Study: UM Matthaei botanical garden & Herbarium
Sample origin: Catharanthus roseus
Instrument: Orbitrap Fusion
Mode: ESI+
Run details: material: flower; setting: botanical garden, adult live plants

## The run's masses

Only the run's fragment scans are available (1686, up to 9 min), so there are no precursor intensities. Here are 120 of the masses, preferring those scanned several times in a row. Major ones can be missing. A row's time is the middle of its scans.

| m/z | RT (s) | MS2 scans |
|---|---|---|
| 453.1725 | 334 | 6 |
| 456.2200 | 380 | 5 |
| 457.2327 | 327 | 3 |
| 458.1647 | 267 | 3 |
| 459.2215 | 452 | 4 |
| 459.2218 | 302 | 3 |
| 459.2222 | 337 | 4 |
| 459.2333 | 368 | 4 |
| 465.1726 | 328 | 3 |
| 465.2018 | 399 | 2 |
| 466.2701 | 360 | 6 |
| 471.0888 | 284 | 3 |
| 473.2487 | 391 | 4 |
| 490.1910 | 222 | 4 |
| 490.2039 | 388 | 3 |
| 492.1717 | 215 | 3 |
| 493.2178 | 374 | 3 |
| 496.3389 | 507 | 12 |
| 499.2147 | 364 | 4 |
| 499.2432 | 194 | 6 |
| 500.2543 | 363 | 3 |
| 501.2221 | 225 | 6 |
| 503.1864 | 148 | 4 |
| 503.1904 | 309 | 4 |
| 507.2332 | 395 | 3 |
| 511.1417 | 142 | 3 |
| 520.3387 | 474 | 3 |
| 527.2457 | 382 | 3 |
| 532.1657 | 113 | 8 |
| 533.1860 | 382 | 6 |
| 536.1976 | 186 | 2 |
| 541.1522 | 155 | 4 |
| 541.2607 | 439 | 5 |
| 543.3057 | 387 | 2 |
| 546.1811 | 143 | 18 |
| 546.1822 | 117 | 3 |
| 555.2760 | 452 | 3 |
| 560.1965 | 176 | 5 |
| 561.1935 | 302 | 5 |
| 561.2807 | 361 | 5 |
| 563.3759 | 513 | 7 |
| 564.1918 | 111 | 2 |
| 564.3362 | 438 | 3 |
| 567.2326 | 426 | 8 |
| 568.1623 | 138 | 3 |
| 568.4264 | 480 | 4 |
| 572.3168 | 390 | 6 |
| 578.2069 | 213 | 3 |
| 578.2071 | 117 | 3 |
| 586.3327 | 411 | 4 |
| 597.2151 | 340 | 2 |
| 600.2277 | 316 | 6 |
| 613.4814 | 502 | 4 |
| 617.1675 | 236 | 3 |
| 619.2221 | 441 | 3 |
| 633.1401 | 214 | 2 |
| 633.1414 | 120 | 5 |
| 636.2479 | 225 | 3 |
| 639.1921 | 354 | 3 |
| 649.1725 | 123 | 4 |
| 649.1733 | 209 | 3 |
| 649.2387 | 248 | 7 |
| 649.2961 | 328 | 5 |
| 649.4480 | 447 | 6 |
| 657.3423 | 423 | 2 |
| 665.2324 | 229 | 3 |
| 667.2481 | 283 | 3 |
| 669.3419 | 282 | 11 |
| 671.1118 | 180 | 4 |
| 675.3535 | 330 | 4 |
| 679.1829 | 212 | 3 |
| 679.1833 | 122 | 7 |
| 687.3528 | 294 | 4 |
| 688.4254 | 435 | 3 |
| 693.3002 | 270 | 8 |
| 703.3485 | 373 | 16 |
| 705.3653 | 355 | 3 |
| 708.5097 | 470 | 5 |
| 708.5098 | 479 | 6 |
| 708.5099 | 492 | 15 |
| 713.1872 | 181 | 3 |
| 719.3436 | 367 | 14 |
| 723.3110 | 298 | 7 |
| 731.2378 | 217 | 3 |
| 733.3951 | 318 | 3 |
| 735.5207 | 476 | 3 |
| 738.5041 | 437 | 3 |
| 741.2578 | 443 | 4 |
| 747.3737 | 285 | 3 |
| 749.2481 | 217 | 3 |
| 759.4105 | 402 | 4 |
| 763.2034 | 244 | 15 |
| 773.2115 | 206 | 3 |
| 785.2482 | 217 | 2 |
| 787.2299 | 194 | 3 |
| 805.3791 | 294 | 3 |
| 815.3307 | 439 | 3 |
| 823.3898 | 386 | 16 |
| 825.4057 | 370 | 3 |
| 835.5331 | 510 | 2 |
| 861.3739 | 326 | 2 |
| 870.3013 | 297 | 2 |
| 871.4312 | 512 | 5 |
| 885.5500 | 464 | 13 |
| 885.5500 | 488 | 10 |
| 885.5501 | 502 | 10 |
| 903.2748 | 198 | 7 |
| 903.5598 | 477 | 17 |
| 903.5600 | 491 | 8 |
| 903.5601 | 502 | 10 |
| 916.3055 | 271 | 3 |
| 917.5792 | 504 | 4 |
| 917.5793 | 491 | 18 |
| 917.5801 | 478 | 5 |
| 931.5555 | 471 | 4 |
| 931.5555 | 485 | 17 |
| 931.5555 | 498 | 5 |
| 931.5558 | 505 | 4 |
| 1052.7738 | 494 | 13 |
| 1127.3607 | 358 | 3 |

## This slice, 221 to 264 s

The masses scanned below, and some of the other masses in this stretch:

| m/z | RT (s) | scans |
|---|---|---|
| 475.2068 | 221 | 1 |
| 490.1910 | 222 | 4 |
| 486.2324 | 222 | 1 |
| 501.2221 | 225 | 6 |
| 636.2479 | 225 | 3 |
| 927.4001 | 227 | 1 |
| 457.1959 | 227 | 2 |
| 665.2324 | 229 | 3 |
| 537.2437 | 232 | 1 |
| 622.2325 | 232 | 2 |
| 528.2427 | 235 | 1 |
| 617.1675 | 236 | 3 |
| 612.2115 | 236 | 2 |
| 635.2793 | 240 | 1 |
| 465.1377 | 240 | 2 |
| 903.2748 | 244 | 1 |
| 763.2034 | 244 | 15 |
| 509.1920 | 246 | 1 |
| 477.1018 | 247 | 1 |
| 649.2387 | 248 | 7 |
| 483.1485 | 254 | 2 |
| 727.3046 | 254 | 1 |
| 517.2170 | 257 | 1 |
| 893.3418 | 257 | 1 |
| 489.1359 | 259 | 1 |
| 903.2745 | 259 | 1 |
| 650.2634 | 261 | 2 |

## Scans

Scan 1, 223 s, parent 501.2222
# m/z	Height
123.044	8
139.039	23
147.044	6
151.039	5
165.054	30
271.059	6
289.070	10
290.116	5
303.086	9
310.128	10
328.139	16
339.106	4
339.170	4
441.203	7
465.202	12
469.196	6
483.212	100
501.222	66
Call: Ion C26H33N2O8+, likely [M+H]+ of C26H32N2O8; structure open.
Peak assignments:
  501.222: precursor
  483.212: C26H31N2O7+ (H2O lost)
  469.196: C25H29N2O7+ (CH4O lost)
  465.202: C26H29N2O6+ (2 H2O lost)
  441.203: C24H29N2O6+ (C2H4O2 lost)
  339.170: C20H23N2O3+
  328.139: C15H22NO7+
  310.128: C15H20NO6+
  303.086: C16H15O6+
  290.116: C19H16NO2+
  289.070: C15H13O6+
  271.059: C15H11O5+
  165.054: C9H9O3+
  151.039: C8H7O3+
  147.044: C9H7O2+
  139.039: C7H7O3+
  123.044: C7H7O2+

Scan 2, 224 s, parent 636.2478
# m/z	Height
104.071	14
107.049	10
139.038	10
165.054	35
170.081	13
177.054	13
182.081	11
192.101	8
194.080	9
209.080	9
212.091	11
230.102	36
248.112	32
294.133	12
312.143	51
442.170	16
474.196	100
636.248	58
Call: Ion C27H42NO16+, likely [M+H]+ of C27H41NO16; structure open.
Peak assignments:
  636.248: precursor
  474.196: C21H32NO11+
  442.170: C20H28NO10+
  312.143: C15H22NO6+
  294.133: C15H20NO5+
  248.112: C10H18NO6+
  230.102: C10H16NO5+
  212.091: C10H14NO4+
  209.080: C11H13O4+
  194.080: C10H12NO3+
  192.101: C11H14NO2+
  182.081: C9H12NO3+
  177.054: C10H9O3+
  170.081: C8H12NO3+
  165.054: C9H9O3+
  139.038: C7H7O3+
  107.049: C7H7O+
  104.071: C4H10NO2+

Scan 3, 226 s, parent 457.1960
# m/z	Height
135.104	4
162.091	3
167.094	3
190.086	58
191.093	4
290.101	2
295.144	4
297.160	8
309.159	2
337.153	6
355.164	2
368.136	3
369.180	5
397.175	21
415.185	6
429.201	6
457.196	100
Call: Ion C24H29N2O7+, likely [M+H]+ of C24H28N2O7; structure open.
Peak assignments:
  457.196: precursor
  429.201: C23H29N2O6+ (CO lost)
  415.185: C22H27N2O6+ (C2H2O lost)
  397.175: C22H25N2O5+ (C2H4O2 lost)
  369.180: C21H25N2O4+ (C3H4O3 lost)
  355.164: C20H23N2O4+
  337.153: C20H21N2O3+
  297.160: C18H21N2O2+
  295.144: C18H19N2O2+
  290.101: C15H16NO5+
  190.086: C11H12NO2+
  162.091: C10H12NO+

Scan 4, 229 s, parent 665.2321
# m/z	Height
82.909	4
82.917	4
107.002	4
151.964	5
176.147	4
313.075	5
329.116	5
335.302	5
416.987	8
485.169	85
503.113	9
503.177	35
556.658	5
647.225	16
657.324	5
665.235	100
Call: Losses from the precursor: C6H10O5 to 503.177, C6H12O6 to 485.169.

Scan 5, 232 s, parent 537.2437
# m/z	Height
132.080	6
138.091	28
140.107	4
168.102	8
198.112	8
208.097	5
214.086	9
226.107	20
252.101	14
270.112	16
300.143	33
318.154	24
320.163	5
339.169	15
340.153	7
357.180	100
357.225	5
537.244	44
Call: Losses from the precursor: C6H12O6 to 357.180. By mass alone: 132.080 C9H10N+. Ranked ion formulas (unconfirmed): C26H37N2O10+, score 0.20.

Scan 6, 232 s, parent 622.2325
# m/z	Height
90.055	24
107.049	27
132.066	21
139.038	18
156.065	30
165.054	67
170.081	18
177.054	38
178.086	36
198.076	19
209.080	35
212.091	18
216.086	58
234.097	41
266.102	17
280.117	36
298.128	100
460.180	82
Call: Losses from the precursor: C6H10O5 to 460.180, C12H20O10 to 298.128. Ranked ion formulas (unconfirmed): C26H40NO16+, score 0.58. Assuming C26H40NO16+: assigned ions: 460.180 C20H30NO11+, 298.128 C14H20NO6+, 280.117 C14H18NO5+, 266.102 C13H16NO5+, 234.097 C9H16NO6+, 216.086 C9H14NO5+, 212.091 C10H14NO4+, 209.080 C11H13O4+, 198.076 C9H12NO4+, 178.086 C10H12NO2+, 177.054 C10H9O3+, 170.081 C8H12NO3+, 165.054 C9H9O3+, 156.065 C7H10NO3+, 139.038 C7H7O3+, 107.049 C7H7O+.

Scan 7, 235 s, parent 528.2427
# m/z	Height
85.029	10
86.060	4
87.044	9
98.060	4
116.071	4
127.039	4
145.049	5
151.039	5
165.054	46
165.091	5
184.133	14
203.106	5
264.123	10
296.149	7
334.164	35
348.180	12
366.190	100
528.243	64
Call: Ion C25H38NO11+, likely [M+H]+ of C25H37NO11; structure open.
Candidates for C25H37NO11 [M+H]+, with the chance of each:
  C=CC1C(OC2OC(CO)C(O)C(O)C2O)OC=C(C(=O)OC)C1C=CC1CCCN1CCCC(=O)O (in silico), p=0.12
  not listed, p=0.88
Peak assignments:
  528.243: precursor
  366.190: C19H28NO6+
  348.180: C19H26NO5+
  334.164: C18H24NO5+
  296.149: C15H22NO5+
  264.123: C14H18NO4+
  203.106: C13H15O2+
  184.133: C10H18NO2+
  165.091: C10H13O2+
  165.054: C9H9O3+
  151.039: C8H7O3+
  145.049: C6H9O4+
  127.039: C6H7O3+
  116.071: C5H10NO2+
  98.060: C5H8NO+
  87.044: C4H7O2+
  86.060: C4H8NO+
  85.029: C4H5O2+

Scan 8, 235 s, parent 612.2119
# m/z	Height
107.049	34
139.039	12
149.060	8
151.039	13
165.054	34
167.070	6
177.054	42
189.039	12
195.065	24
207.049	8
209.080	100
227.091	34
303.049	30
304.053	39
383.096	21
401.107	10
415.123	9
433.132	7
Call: Ion C24H38NO17+, likely [M+NH4]+ of C24H34O17; structure open.
Peak assignments:
  433.132: C18H25O12+
  415.123: C18H23O11+
  401.107: C17H21O11+
  303.049: C15H11O7+
  227.091: C11H15O5+
  209.080: C11H13O4+
  207.049: C7H11O7+
  195.065: C10H11O4+
  189.039: C7H9O6+
  177.054: C10H9O3+
  167.070: C9H11O3+
  165.054: C9H9O3+
  151.039: C8H7O3+
  149.060: C9H9O2+
  139.039: C7H7O3+
  107.049: C7H7O+

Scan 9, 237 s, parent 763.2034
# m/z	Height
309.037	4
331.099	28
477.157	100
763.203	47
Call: [M+Na]+ of C33H40O19: Clitorin, CC1OC(OCC2OC(Oc3c(-c4ccc(O)cc4)oc4cc(O)cc(O)c4c3=O)C(OC3OC(C)C(O)C(O)C3O)C(O)C2O)C(O)C(O)C1O, or an isomer much like it.
Candidates for C33H40O19 [M+Na]+, with the chance of each:
  Clitorin, CC1OC(OCC2OC(Oc3c(-c4ccc(O)cc4)oc4cc(O)cc(O)c4c3=O)C(OC3OC(C)C(O)C(O)C3O)C(O)C2O)C(O)C(O)C1O, p=0.22
  CC1OC(OCC2OC(Oc3c(-c4ccc(O)cc4)oc4cc(O)cc(O)c4c3=O)C(O)C(OC3OC(C)C(O)C(O)C3O)C2O)C(O)C(O)C1O, p=0.09
  not listed, p=0.69
Peak assignments:
  763.203: precursor
  477.157: C18H30NaO13+
  331.099: C12H20NaO9+

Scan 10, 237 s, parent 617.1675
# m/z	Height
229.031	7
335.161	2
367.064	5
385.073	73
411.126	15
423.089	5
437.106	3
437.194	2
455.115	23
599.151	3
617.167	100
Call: Elutes with scan 8, and together they fit one molecule, C24H34O17, as [M+NH4]+ there and [M+Na]+ here. That would make the ion C24H34NaO17+.
Peak assignments:
  617.167: precursor
  455.115: C18H24NaO12+
  423.089: C17H20NaO11+
  411.126: C17H24NaO10+
  385.073: C14H18NaO11+
  229.031: C7H10NaO7+

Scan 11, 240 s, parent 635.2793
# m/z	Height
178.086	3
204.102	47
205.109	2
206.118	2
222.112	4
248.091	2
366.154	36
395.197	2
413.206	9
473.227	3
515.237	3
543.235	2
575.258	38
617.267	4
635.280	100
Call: Losses from the precursor: C2H4O2 to 575.258. Ranked ion formulas (unconfirmed): C31H43N2O12+, score 0.14.

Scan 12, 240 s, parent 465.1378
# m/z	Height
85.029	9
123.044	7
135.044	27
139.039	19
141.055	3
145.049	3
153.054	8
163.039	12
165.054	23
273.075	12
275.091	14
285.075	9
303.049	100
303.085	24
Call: Ion formula probably C22H25O11+.
Peak assignments:
  303.085: C16H15O6+
  303.049: C15H11O7+
  285.075: C16H13O5+
  275.091: C15H15O5+
  273.075: C15H13O5+
  165.054: C9H9O3+
  163.039: C9H7O3+
  153.054: C8H9O3+
  139.039: C7H7O3+
  135.044: C8H7O2+
  123.044: C7H7O2+
  85.029: C4H5O2+

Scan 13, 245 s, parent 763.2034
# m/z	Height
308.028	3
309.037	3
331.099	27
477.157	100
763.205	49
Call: [M+Na]+ of C33H40O19: Clitorin, CC1OC(OCC2OC(Oc3c(-c4ccc(O)cc4)oc4cc(O)cc(O)c4c3=O)C(OC3OC(C)C(O)C(O)C3O)C(O)C2O)C(O)C(O)C1O, or an isomer much like it.
Candidates for C33H40O19 [M+Na]+, with the chance of each:
  Clitorin, CC1OC(OCC2OC(Oc3c(-c4ccc(O)cc4)oc4cc(O)cc(O)c4c3=O)C(OC3OC(C)C(O)C(O)C3O)C(O)C2O)C(O)C(O)C1O, p=0.22
  CC1OC(OCC2OC(Oc3c(-c4ccc(O)cc4)oc4cc(O)cc(O)c4c3=O)C(O)C(OC3OC(C)C(O)C(O)C3O)C2O)C(O)C(O)C1O, p=0.09
  not listed, p=0.69
Peak assignments:
  763.205: precursor
  477.157: C18H30NaO13+
  331.099: C12H20NaO9+

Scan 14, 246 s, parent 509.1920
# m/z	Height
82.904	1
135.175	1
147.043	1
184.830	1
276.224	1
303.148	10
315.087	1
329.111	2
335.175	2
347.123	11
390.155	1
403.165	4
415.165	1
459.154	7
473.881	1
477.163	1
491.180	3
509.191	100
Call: Ion formula probably C25H30N2NaO8+. Another ion of the same compound would help confirm this.
Peak assignments:
  509.191: precursor
  491.180: C25H28N2NaO7+ (H2O lost)
  477.163: C24H26N2NaO7+ (CH4O lost)
  403.165: C24H23N2O4+
  390.155: C20H24NO7+
  335.175: C21H23N2O2+
  329.111: C15H18N2NaO5+
  315.087: C17H15O6+
  303.148: C20H19N2O+
  147.043: C9H7O2+

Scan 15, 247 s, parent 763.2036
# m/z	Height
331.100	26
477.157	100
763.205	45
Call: [M+Na]+ of C33H40O19: Clitorin, CC1OC(OCC2OC(Oc3c(-c4ccc(O)cc4)oc4cc(O)cc(O)c4c3=O)C(OC3OC(C)C(O)C(O)C3O)C(O)C2O)C(O)C(O)C1O, or an isomer much like it.
Candidates for C33H40O19 [M+Na]+, with the chance of each:
  Clitorin, CC1OC(OCC2OC(Oc3c(-c4ccc(O)cc4)oc4cc(O)cc(O)c4c3=O)C(OC3OC(C)C(O)C(O)C3O)C(O)C2O)C(O)C(O)C1O, p=0.22
  CC1OC(OCC2OC(Oc3c(-c4ccc(O)cc4)oc4cc(O)cc(O)c4c3=O)C(O)C(OC3OC(C)C(O)C(O)C3O)C2O)C(O)C(O)C1O, p=0.09
  not listed, p=0.69
Peak assignments:
  763.205: precursor
  477.157: C18H30NaO13+
  331.100: C12H20NaO9+

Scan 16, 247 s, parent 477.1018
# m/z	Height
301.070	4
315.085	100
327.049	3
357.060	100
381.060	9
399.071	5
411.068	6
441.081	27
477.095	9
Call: Ion C22H21O12+, likely [M+H]+ of C22H20O12; structure open.
Candidates for C22H20O12 [M+H]+, with the chance of each:
  Cc1c(C(=O)O)c(O)cc2c1C(=O)c1c(cc(O)c(C3OC(CO)C(O)C(O)C3O)c1O)C2=O, p=0.41
  not listed, p=0.59
Peak assignments:
  441.081: C22H17O10+ (2 H2O lost)
  399.071: C20H15O9+ (C2H6O3 lost)
  381.060: C20H13O8+
  357.060: C18H13O8+
  315.085: C17H15O6+
  301.070: C16H13O6+

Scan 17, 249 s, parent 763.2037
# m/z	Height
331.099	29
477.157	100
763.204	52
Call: Tentative: Clitorin (C33H40O19, [M+Na]+), CC1OC(OCC2OC(Oc3c(-c4ccc(O)cc4)oc4cc(O)cc(O)c4c3=O)C(OC3OC(C)C(O)C(O)C3O)C(O)C2O)C(O)C(O)C1O, or a close isomer.
Peak assignments:
  763.204: precursor
  477.157: C18H30NaO13+
  331.099: C12H20NaO9+

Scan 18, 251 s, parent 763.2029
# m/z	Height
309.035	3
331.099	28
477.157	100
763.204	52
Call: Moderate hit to Clitorin, CC1OC(OCC2OC(Oc3c(-c4ccc(O)cc4)oc4cc(O)cc(O)c4c3=O)C(OC3OC(C)C(O)C(O)C3O)C(O)C2O)C(O)C(O)C1O; C33H40O19 as [M+Na]+. The formula is firmer than the structure.
Peak assignments:
  763.204: precursor
  477.157: C18H30NaO13+
  331.099: C12H20NaO9+

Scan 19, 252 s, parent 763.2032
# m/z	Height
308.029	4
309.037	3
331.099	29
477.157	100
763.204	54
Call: [M+Na]+ of C33H40O19: Clitorin, CC1OC(OCC2OC(Oc3c(-c4ccc(O)cc4)oc4cc(O)cc(O)c4c3=O)C(OC3OC(C)C(O)C(O)C3O)C(O)C2O)C(O)C(O)C1O, or an isomer much like it.
Candidates for C33H40O19 [M+Na]+, with the chance of each:
  Clitorin, CC1OC(OCC2OC(Oc3c(-c4ccc(O)cc4)oc4cc(O)cc(O)c4c3=O)C(OC3OC(C)C(O)C(O)C3O)C(O)C2O)C(O)C(O)C1O, p=0.22
  CC1OC(OCC2OC(Oc3c(-c4ccc(O)cc4)oc4cc(O)cc(O)c4c3=O)C(O)C(OC3OC(C)C(O)C(O)C3O)C2O)C(O)C(O)C1O, p=0.09
  not listed, p=0.69
Peak assignments:
  763.204: precursor
  477.157: C18H30NaO13+
  331.099: C12H20NaO9+

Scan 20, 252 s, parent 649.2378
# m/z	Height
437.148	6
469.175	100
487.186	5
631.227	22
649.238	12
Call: Losses from the precursor: H2O to 631.227, C6H12O6 to 469.175. Ranked ion formulas (unconfirmed): C34H37N2O11+, score 0.21.

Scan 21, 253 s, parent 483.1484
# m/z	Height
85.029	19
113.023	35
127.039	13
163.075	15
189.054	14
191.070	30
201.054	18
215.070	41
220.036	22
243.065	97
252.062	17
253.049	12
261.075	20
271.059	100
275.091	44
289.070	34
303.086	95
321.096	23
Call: Ion C22H27O12+, likely [M+H]+ of C22H26O12; structure open.
Peak assignments:
  321.096: C16H17O7+
  303.086: C16H15O6+
  289.070: C15H13O6+
  275.091: C15H15O5+
  271.059: C15H11O5+
  261.075: C14H13O5+
  253.049: C15H9O4+
  252.062: C12H12O6+•
  243.065: C14H11O4+
  220.036: C11H8O5+•
  215.070: C13H11O3+
  201.054: C12H9O3+
  191.070: C11H11O3+
  189.054: C11H9O3+
  163.075: C10H11O2+
  127.039: C6H7O3+
  113.023: C5H5O3+
  85.029: C4H5O2+

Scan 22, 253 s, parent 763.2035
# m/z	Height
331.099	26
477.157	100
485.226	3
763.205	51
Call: [M+Na]+ of C33H40O19: Clitorin, CC1OC(OCC2OC(Oc3c(-c4ccc(O)cc4)oc4cc(O)cc(O)c4c3=O)C(OC3OC(C)C(O)C(O)C3O)C(O)C2O)C(O)C(O)C1O, or an isomer much like it.
Candidates for C33H40O19 [M+Na]+, with the chance of each:
  Clitorin, CC1OC(OCC2OC(Oc3c(-c4ccc(O)cc4)oc4cc(O)cc(O)c4c3=O)C(OC3OC(C)C(O)C(O)C3O)C(O)C2O)C(O)C(O)C1O, p=0.22
  CC1OC(OCC2OC(Oc3c(-c4ccc(O)cc4)oc4cc(O)cc(O)c4c3=O)C(O)C(OC3OC(C)C(O)C(O)C3O)C2O)C(O)C(O)C1O, p=0.09
  not listed, p=0.69
Peak assignments:
  763.205: precursor
  477.157: C18H30NaO13+
  331.099: C12H20NaO9+

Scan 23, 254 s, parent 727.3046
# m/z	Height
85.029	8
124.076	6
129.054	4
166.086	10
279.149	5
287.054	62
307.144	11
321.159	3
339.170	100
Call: By mass alone: 124.076 C7H10NO+, 85.029 C4H5O2+.

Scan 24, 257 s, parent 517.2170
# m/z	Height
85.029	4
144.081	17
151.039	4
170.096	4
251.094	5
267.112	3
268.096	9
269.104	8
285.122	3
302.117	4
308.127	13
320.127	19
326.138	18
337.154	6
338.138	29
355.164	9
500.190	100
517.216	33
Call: [M+H]+ of C26H32N2O9; probably Strictosidinic acid, C=CC1C(OC2OC(CO)C(O)C(O)C2O)OC=C(C(=O)O)C1CC1NCCc2c1[nH]c1ccccc21 or a near isomer. Likely class: Prenol lipids.
Peak assignments:
  517.216: precursor
  500.190: C26H30NO9+ (NH3 lost)
  355.164: C20H23N2O4+
  338.138: C20H20NO4+
  337.154: C20H21N2O3+
  326.138: C19H20NO4+
  320.127: C20H18NO3+
  308.127: C19H18NO3+
  268.096: C16H14NO3+
  170.096: C12H12N+
  151.039: C8H7O3+
  144.081: C10H10N+

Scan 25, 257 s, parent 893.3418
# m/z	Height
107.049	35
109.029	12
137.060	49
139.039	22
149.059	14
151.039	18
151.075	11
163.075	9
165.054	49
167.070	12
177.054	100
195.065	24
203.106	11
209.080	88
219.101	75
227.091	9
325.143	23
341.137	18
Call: By mass alone: 109.029 C6H5O2+, 107.049 C7H7O+.

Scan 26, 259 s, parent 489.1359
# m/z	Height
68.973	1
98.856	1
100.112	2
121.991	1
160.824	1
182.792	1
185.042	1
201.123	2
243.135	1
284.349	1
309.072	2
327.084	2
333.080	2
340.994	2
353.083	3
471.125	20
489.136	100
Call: Ion formula probably C22H26NaO11+.
Peak assignments:
  489.136: precursor
  471.125: C22H24NaO10+ (H2O lost)
  353.083: C14H18NaO9+
  327.084: C16H16NaO6+
  309.072: C16H14NaO5+
  243.135: C14H20NaO2+
  185.042: C6H10NaO5+

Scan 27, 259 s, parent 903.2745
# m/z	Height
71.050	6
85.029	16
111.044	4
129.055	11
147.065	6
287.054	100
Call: Ion C39H51O24+, likely [M+H]+ of C39H50O24; structure open.
Candidates for C39H50O24 [M+H]+, with the chance of each:
  CC1OC(Oc2c(-c3ccc(O)cc3)oc3cc(OC4OC(C)C(O)C(O)C4OC4OC(CO)C(O)C(O)C4OC4OC(CO)C(O)C(O)C4O)cc(O)c3c2=O)C(O)C(O)C1O, p=0.13
  CC1OC(OCC2OC(OC3C(Oc4c(-c5ccc(O)cc5)oc5cc(OC6OC(C)C(O)C(O)C6O)cc(O)c5c4=O)OC(CO)C(O)C3O)C(O)C(O)C2O)C(O)C(O)C1O, p=0.08
  CC1OC(OC2C(O)C(C)OC(Oc3cc(O)c4c(=O)c(OC5OC(COC6OC(CO)C(O)C(O)C6O)C(O)C(O)C5O)c(-c5ccc(O)cc5)oc4c3)C2O)C(O)C(O)C1O, p=0.07
  CC1OC(Oc2cc(O)c3c(=O)c(OC4OC(C)C(OC5OC(CO)C(O)C(O)C5O)C(O)C4O)c(-c4ccc(O)cc4)oc3c2)C(O)C(O)C1OC1OC(CO)C(O)C(O)C1O, p=0.04
  not listed, p=0.68
Peak assignments:
  287.054: C15H11O6+
  147.065: C6H11O4+
  129.055: C6H9O3+
  85.029: C4H5O2+
  71.050: C4H7O+

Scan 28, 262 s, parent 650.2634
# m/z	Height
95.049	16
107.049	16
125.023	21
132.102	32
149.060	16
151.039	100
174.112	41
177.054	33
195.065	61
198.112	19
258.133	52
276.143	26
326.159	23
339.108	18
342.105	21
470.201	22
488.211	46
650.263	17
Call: Ion formula probably C28H44NO16+. This scan alone may not settle the call.
Peak assignments:
  650.263: precursor
  488.211: C22H34NO11+
  470.201: C22H32NO10+
  342.105: C26H14O+•
  339.108: C16H19O8+
  326.159: C16H24NO6+
  276.143: C12H22NO6+
  258.133: C12H20NO5+
  198.112: C10H16NO3+
  195.065: C10H11O4+
  177.054: C10H9O3+
  174.112: C8H16NO3+
  151.039: C8H7O3+
  149.060: C9H9O2+
  125.023: C6H5O3+
  107.049: C7H7O+
  95.049: C6H7O+

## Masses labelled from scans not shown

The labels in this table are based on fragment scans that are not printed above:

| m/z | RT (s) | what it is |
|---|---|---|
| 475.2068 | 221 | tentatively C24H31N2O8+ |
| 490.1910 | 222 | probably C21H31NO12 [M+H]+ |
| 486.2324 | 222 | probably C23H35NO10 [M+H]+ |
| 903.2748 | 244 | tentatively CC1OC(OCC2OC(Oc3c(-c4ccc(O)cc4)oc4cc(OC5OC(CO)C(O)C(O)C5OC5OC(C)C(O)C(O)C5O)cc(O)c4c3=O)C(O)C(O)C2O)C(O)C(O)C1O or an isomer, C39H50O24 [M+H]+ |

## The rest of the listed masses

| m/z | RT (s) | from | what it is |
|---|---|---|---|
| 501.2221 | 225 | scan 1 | probably C26H32N2O8 [M+H]+ |
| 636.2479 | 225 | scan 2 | probably C27H41NO16 [M+H]+ |
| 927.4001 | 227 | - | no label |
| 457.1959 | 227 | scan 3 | probably C24H28N2O7 [M+H]+ |
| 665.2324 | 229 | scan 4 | no label |
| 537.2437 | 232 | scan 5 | no label |
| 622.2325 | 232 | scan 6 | no label |
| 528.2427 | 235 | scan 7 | probably C25H37NO11 [M+H]+ |
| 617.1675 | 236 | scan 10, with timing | probably [M+Na]+ of the molecule that gives 612.2115 (C24H34O17) |
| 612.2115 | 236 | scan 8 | probably C24H34O17 [M+NH4]+ |
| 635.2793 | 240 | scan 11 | no label |
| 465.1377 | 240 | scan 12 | tentatively C22H25O11+ |
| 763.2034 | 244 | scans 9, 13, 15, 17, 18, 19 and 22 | Clitorin or an isomer, C33H40O19 [M+Na]+ |
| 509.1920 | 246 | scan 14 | tentatively C25H30N2NaO8+ |
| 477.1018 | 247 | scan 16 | probably C22H20O12 [M+H]+ |
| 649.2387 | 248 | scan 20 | no label |
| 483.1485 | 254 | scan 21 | probably C22H26O12 [M+H]+ |
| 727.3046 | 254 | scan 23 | no label |
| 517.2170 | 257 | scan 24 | likely Strictosidinic acid or an isomer, C26H32N2O9 [M+H]+ |
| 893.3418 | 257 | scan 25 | no label |
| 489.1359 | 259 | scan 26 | tentatively C22H26NaO11+ |
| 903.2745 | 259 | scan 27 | probably C39H50O24 [M+H]+ |
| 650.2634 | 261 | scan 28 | tentatively C28H44NO16+ |

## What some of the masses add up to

- At 236 s, 2 masses probably come from one molecule, C24H34O17: 612.2115 [M+NH4]+ and 617.1675 [M+Na]+.